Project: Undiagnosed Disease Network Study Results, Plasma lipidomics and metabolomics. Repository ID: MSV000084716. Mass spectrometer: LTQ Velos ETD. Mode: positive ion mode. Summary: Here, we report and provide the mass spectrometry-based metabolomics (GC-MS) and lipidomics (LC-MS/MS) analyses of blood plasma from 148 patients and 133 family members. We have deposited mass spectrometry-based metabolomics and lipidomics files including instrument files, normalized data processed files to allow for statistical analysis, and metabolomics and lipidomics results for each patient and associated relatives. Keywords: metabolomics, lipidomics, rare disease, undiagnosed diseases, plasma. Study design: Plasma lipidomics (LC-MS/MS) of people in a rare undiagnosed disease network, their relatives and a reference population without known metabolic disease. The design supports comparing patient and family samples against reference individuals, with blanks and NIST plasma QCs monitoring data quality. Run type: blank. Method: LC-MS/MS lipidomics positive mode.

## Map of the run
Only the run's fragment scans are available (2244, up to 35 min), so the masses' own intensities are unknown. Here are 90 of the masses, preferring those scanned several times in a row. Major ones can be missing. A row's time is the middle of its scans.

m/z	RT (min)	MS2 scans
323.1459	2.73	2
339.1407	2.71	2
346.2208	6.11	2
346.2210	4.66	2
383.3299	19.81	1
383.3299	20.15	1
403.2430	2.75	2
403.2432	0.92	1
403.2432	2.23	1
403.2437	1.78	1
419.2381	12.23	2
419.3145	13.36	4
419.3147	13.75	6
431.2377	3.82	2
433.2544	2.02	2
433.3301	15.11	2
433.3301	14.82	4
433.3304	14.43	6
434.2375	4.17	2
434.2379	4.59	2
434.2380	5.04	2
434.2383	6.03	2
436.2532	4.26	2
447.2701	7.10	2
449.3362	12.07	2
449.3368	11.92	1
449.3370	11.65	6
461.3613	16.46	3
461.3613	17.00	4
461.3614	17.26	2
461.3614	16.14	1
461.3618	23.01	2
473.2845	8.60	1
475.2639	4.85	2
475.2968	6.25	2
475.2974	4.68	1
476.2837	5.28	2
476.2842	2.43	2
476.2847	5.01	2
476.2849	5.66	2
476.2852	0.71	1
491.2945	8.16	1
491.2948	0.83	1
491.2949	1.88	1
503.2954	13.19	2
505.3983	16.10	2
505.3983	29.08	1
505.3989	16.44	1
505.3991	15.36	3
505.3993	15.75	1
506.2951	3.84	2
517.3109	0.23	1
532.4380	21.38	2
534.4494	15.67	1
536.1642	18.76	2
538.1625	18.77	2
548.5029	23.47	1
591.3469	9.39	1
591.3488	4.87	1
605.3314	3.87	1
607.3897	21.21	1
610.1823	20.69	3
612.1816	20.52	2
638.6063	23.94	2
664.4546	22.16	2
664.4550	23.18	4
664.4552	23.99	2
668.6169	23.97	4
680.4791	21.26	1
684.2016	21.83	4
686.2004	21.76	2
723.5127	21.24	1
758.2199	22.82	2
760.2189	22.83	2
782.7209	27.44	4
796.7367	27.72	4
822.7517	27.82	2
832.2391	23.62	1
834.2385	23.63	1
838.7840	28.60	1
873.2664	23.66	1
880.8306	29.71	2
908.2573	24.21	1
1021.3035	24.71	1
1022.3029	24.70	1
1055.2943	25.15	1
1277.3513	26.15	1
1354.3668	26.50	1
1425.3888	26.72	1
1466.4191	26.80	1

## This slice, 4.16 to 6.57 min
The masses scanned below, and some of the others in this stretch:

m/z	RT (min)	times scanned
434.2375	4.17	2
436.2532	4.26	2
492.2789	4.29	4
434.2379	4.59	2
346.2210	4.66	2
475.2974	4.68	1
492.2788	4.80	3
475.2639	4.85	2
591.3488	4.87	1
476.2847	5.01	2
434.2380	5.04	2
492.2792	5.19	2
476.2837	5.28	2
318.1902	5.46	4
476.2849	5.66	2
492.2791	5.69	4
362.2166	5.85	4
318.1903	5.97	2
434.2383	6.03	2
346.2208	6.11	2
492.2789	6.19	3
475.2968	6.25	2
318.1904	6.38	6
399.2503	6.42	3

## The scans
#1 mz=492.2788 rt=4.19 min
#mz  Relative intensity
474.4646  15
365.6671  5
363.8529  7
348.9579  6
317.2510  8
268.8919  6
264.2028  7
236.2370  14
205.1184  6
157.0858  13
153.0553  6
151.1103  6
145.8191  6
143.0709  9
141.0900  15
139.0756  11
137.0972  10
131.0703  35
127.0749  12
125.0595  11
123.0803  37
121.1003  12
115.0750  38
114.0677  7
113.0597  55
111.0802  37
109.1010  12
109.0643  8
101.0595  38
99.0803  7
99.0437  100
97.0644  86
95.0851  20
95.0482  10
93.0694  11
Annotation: The ion is C23H42NO10+.
Assigned peaks: 93.0694: C7H9+; 95.0482: C6H7O+; 95.0851: C7H11+; 97.0644: C6H9O+; 99.0437: C5H7O2+; 99.0803: C6H11O+; 101.0595: C5H9O2+; 109.0643: C7H9O+; 109.1010: C8H13+; 111.0802: C7H11O+; 113.0597: C6H9O2+; 115.0750: C6H11O2+; 121.1003: C9H13+; 123.0803: C8H11O+; 125.0595: C7H9O2+; 127.0749: C7H11O2+; 131.0703: C6H11O3+; 139.0756: C8H11O2+; 141.0900: C8H13O2+; 143.0709: C7H11O3+; 157.0858: C8H13O3+; 236.2370: C16H30N+

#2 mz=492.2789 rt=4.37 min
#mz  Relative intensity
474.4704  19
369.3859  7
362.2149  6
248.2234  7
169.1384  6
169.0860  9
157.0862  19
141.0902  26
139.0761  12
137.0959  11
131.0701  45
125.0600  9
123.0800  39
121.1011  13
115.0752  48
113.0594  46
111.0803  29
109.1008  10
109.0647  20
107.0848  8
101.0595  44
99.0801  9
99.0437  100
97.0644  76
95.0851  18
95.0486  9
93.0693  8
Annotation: The ion is C23H42NO10+.
Assigned peaks: 93.0693: C7H9+; 95.0486: C6H7O+; 95.0851: C7H11+; 97.0644: C6H9O+; 99.0437: C5H7O2+; 99.0801: C6H11O+; 101.0595: C5H9O2+; 107.0848: C8H11+; 109.0647: C7H9O+; 109.1008: C8H13+; 111.0803: C7H11O+; 113.0594: C6H9O2+; 115.0752: C6H11O2+; 121.1011: C9H13+; 123.0800: C8H11O+; 125.0600: C7H9O2+; 131.0701: C6H11O3+; 137.0959: C9H13O+; 141.0902: C8H13O2+; 157.0862: C8H13O3+; 169.0860: C9H13O3+

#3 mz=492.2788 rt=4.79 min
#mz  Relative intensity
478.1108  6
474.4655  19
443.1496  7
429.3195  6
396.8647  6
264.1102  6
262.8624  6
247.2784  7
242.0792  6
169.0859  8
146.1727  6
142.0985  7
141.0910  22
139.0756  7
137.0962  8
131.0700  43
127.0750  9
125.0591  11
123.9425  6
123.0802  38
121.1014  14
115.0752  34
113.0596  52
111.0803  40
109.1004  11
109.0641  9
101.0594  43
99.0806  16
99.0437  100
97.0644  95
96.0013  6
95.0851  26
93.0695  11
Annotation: The ion is C23H42NO10+.
Assigned peaks: 93.0695: C7H9+; 95.0851: C7H11+; 97.0644: C6H9O+; 99.0437: C5H7O2+; 99.0806: C6H11O+; 101.0594: C5H9O2+; 109.0641: C7H9O+; 109.1004: C8H13+; 111.0803: C7H11O+; 113.0596: C6H9O2+; 115.0752: C6H11O2+; 121.1014: C9H13+; 123.0802: C8H11O+; 125.0591: C7H9O2+; 127.0750: C7H11O2+; 131.0700: C6H11O3+; 137.0962: C9H13O+; 139.0756: C8H11O2+; 141.0910: C8H13O2+; 169.0859: C9H13O3+

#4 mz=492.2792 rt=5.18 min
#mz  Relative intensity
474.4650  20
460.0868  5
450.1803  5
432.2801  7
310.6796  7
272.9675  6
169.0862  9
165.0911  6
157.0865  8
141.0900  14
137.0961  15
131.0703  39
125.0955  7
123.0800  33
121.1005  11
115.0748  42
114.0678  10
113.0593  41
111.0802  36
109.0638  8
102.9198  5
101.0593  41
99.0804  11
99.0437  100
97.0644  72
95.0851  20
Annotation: The ion is C23H42NO10+.
Assigned peaks: 95.0851: C7H11+; 97.0644: C6H9O+; 99.0437: C5H7O2+; 99.0804: C6H11O+; 101.0593: C5H9O2+; 109.0638: C7H9O+; 111.0802: C7H11O+; 113.0593: C6H9O2+; 115.0748: C6H11O2+; 121.1005: C9H13+; 123.0800: C8H11O+; 125.0955: C8H13O+; 131.0703: C6H11O3+; 137.0961: C9H13O+; 141.0900: C8H13O2+; 157.0865: C8H13O3+; 165.0911: C10H13O2+; 169.0862: C9H13O3+

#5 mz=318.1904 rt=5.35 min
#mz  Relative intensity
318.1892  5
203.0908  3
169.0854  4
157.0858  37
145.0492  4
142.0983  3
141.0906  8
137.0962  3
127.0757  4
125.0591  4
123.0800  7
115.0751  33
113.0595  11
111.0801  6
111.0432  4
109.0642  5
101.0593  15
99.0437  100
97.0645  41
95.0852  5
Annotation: The ion is C15H28NO6+.
Assigned peaks: 95.0852: C7H11+; 97.0645: C6H9O+; 99.0437: C5H7O2+; 101.0593: C5H9O2+; 109.0642: C7H9O+; 111.0432: C6H7O2+; 111.0801: C7H11O+; 113.0595: C6H9O2+; 115.0751: C6H11O2+; 123.0800: C8H11O+ loss of C7H17NO5; 141.0906: C8H13O2+ loss of C7H15NO4; 145.0492: C6H9O4+ loss of C9H19NO2; 157.0858: C8H13O3+ loss of C7H15NO3; 169.0854: C9H13O3+ loss of C6H15NO3; 318.1892: precursor

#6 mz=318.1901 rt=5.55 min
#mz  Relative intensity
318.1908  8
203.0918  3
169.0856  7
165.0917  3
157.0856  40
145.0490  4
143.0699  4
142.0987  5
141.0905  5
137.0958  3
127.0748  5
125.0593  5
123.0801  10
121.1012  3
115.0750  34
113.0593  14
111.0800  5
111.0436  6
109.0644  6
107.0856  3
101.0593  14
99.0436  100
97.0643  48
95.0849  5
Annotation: Ion C15H28NO6+, likely [M+NH4]+ of C15H24O6; structure open.
Assigned peaks: 95.0849: C7H11+; 97.0643: C6H9O+; 99.0436: C5H7O2+; 101.0593: C5H9O2+; 109.0644: C7H9O+; 111.0436: C6H7O2+; 111.0800: C7H11O+; 113.0593: C6H9O2+; 115.0750: C6H11O2+; 123.0801: C8H11O+ loss of C7H17NO5; 125.0593: C7H9O2+ loss of C8H19NO4; 127.0748: C7H11O2+ loss of C8H17NO4; 141.0905: C8H13O2+ loss of C7H15NO4; 143.0699: C7H11O3+ loss of C8H17NO3; 145.0490: C6H9O4+ loss of C9H19NO2; 157.0856: C8H13O3+ loss of C7H15NO3; 169.0856: C9H13O3+ loss of C6H15NO3; 318.1908: precursor

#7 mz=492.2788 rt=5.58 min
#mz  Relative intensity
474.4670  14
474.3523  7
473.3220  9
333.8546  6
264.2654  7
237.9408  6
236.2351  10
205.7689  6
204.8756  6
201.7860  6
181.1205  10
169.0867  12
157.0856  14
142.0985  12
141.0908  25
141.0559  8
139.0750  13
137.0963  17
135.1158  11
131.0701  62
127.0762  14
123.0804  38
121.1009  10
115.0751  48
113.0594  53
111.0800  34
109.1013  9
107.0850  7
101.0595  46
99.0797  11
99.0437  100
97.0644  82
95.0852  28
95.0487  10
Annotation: The ion is C23H42NO10+.
Assigned peaks: 95.0487: C6H7O+; 95.0852: C7H11+; 97.0644: C6H9O+; 99.0437: C5H7O2+; 99.0797: C6H11O+; 101.0595: C5H9O2+; 107.0850: C8H11+; 109.1013: C8H13+; 111.0800: C7H11O+; 113.0594: C6H9O2+; 115.0751: C6H11O2+; 121.1009: C9H13+; 123.0804: C8H11O+; 131.0701: C6H11O3+; 135.1158: C10H15+; 137.0963: C9H13O+; 139.0750: C8H11O2+; 141.0908: C8H13O2+; 157.0856: C8H13O3+

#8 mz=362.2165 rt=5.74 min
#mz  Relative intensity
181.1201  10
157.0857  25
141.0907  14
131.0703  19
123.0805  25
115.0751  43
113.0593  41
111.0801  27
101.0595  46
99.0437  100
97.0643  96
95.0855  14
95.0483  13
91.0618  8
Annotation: The ion is C17H32NO7+.
Assigned peaks: 95.0483: C6H7O+; 95.0855: C7H11+; 97.0643: C6H9O+; 99.0437: C5H7O2+; 101.0595: C5H9O2+; 111.0801: C7H11O+; 113.0593: C6H9O2+; 115.0751: C6H11O2+; 123.0805: C8H11O+; 131.0703: C6H11O3+; 141.0907: C8H13O2+; 157.0857: C8H13O3+

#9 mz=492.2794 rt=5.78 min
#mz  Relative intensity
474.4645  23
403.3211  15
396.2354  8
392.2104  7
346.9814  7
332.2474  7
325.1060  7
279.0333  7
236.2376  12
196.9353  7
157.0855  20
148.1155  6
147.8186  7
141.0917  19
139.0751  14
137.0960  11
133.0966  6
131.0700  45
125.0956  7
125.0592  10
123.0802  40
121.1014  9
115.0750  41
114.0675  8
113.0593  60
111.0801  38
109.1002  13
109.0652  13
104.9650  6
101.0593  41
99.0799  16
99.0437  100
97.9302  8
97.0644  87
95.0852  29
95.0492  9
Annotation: The ion is C23H42NO10+.
Assigned peaks: 95.0492: C6H7O+; 95.0852: C7H11+; 97.0644: C6H9O+; 99.0437: C5H7O2+; 99.0799: C6H11O+; 101.0593: C5H9O2+; 109.0652: C7H9O+; 109.1002: C8H13+; 111.0801: C7H11O+; 113.0593: C6H9O2+; 115.0750: C6H11O2+; 121.1014: C9H13+; 123.0802: C8H11O+; 125.0592: C7H9O2+; 125.0956: C8H13O+; 131.0700: C6H11O3+; 137.0960: C9H13O+; 139.0751: C8H11O2+; 157.0855: C8H13O3+; 236.2376: C16H30N+; 279.0333: C9H11O10+

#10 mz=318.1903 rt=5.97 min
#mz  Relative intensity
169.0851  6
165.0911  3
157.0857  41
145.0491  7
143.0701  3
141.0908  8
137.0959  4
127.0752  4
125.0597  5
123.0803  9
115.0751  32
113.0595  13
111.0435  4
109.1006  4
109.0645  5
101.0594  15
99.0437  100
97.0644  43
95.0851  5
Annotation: The ion is C15H28NO6+.
Assigned peaks: 95.0851: C7H11+; 97.0644: C6H9O+; 99.0437: C5H7O2+; 101.0594: C5H9O2+; 109.0645: C7H9O+; 109.1006: C8H13+; 113.0595: C6H9O2+; 115.0751: C6H11O2+; 123.0803: C8H11O+ loss of C7H17NO5; 125.0597: C7H9O2+ loss of C8H19NO4; 137.0959: C9H13O+ loss of C6H15NO5; 141.0908: C8H13O2+ loss of C7H15NO4; 145.0491: C6H9O4+ loss of C9H19NO2; 157.0857: C8H13O3+ loss of C7H15NO3; 169.0851: C9H13O3+ loss of C6H15NO3

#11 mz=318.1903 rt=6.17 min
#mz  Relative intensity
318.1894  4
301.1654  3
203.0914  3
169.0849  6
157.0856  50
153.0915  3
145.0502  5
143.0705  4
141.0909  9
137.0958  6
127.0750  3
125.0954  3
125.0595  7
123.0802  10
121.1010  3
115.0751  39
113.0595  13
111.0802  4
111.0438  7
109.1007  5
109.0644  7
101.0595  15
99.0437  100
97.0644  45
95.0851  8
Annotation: The ion is C15H28NO6+.
Assigned peaks: 95.0851: C7H11+; 97.0644: C6H9O+; 99.0437: C5H7O2+; 101.0595: C5H9O2+; 109.0644: C7H9O+; 109.1007: C8H13+; 111.0438: C6H7O2+; 113.0595: C6H9O2+; 115.0751: C6H11O2+; 123.0802: C8H11O+ loss of C7H17NO5; 125.0595: C7H9O2+ loss of C8H19NO4; 137.0958: C9H13O+ loss of C6H15NO5; 141.0909: C8H13O2+ loss of C7H15NO4; 157.0856: C8H13O3+ loss of C7H15NO3; 169.0849: C9H13O3+ loss of C6H15NO3; 318.1894: precursor

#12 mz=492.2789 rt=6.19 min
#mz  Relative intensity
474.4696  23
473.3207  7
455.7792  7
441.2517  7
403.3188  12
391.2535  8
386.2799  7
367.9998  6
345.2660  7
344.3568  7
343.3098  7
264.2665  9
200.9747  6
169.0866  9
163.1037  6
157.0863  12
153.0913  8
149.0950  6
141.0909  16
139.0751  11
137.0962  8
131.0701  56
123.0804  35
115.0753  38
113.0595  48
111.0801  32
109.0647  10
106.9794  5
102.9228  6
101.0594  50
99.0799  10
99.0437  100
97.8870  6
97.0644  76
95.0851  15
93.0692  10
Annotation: The ion is C23H42NO10+.
Assigned peaks: 93.0692: C7H9+; 95.0851: C7H11+; 97.0644: C6H9O+; 99.0437: C5H7O2+; 99.0799: C6H11O+; 101.0594: C5H9O2+; 109.0647: C7H9O+; 111.0801: C7H11O+; 113.0595: C6H9O2+; 115.0753: C6H11O2+; 123.0804: C8H11O+; 131.0701: C6H11O3+; 137.0962: C9H13O+; 139.0751: C8H11O2+; 141.0909: C8H13O2+; 149.0950: C10H13O+; 153.0913: C9H13O2+; 157.0863: C8H13O3+

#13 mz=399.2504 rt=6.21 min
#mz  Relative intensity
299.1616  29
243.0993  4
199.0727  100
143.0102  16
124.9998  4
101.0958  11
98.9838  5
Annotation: Putatively Tri(butoxyethyl)phosphate (C18H39O7P, [M+H]+): CCCCOCCOP(=O)(OCCOCCCC)OCCOCCCC.
Assigned peaks: 98.9838: H4O4P+; 101.0958: C6H13O+; 124.9998: C2H6O4P+; 143.0102: C2H8O5P+; 199.0727: C6H16O5P+; 243.0993: C8H20O6P+ loss of C10H20O; 299.1616: C12H28O6P+ loss of C6H12O

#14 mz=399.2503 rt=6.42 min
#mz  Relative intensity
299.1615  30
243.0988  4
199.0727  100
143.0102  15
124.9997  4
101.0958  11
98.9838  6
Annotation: [M+H]+, C18H39O7P, CCCCOCCOP(=O)(OCCOCCCC)OCCOCCCC, Tri(butoxyethyl)phosphate [level 2].
Assigned peaks: 98.9838: H4O4P+; 101.0958: C6H13O+; 124.9997: C2H6O4P+; 143.0102: C2H8O5P+; 199.0727: C6H16O5P+; 243.0988: C8H20O6P+ loss of C10H20O; 299.1615: C12H28O6P+ loss of C6H12O

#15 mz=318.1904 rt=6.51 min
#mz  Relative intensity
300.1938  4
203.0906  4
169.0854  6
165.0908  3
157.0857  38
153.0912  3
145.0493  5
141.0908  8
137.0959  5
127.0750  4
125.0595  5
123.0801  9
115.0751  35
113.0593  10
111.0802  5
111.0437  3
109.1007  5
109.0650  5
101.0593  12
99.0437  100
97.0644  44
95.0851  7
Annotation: The ion is C15H28NO6+.
Assigned peaks: 95.0851: C7H11+; 97.0644: C6H9O+; 99.0437: C5H7O2+; 101.0593: C5H9O2+; 109.0650: C7H9O+; 109.1007: C8H13+; 111.0802: C7H11O+; 113.0593: C6H9O2+; 115.0751: C6H11O2+; 123.0801: C8H11O+ loss of C7H17NO5; 125.0595: C7H9O2+ loss of C8H19NO4; 127.0750: C7H11O2+ loss of C8H17NO4; 137.0959: C9H13O+ loss of C6H15NO5; 141.0908: C8H13O2+ loss of C7H15NO4; 145.0493: C6H9O4+ loss of C9H19NO2; 157.0857: C8H13O3+ loss of C7H15NO3; 169.0854: C9H13O3+ loss of C6H15NO3; 203.0906: C9H15O5+ loss of C6H13NO

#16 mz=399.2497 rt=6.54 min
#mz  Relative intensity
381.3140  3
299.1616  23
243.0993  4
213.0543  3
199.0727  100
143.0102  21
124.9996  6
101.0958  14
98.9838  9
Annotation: Level 3: C18H39O7P | [M+H]+ | Tri(butoxyethyl)phosphate or isomer | CCCCOCCOP(=O)(OCCOCCCC)OCCOCCCC.
Assigned peaks: 98.9838: H4O4P+; 101.0958: C6H13O+; 124.9996: C2H6O4P+; 143.0102: C2H8O5P+; 199.0727: C6H16O5P+; 243.0993: C8H20O6P+ loss of C10H20O; 299.1616: C12H28O6P+ loss of C6H12O

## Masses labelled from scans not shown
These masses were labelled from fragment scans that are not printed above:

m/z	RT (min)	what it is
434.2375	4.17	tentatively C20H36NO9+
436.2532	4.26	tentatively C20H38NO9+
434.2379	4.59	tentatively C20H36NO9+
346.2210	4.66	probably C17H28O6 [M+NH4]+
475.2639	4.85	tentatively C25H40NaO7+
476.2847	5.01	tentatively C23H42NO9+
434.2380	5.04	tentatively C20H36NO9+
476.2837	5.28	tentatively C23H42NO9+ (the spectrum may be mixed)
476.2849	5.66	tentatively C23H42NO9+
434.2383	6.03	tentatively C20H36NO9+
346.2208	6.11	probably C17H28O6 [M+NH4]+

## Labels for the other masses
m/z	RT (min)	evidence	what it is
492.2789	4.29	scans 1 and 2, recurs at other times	C23H42NO10+ (perhaps background, or a peak's tail)
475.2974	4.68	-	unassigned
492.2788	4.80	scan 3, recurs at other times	C23H42NO10+ (perhaps background, or a peak's tail)
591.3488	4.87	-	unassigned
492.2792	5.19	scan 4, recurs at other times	C23H42NO10+ (perhaps background, or a peak's tail)
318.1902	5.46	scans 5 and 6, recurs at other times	probably C15H24O6 [M+NH4]+ (perhaps background, or a peak's tail)
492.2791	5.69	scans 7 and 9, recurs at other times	C23H42NO10+ (perhaps background, or a peak's tail)
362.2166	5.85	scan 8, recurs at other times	C17H32NO7+ (perhaps background, or a peak's tail)
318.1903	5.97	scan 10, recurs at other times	C15H28NO6+ (perhaps background, or a peak's tail)
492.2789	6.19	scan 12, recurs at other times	C23H42NO10+ (perhaps background, or a peak's tail)
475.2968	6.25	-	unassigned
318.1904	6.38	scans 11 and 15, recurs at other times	C15H28NO6+ (perhaps background, or a peak's tail)
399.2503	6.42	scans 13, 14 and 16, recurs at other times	putatively Tri(butoxyethyl)phosphate, C18H39O7P [M+H]+, usually a lab contaminant (perhaps background, or a peak's tail)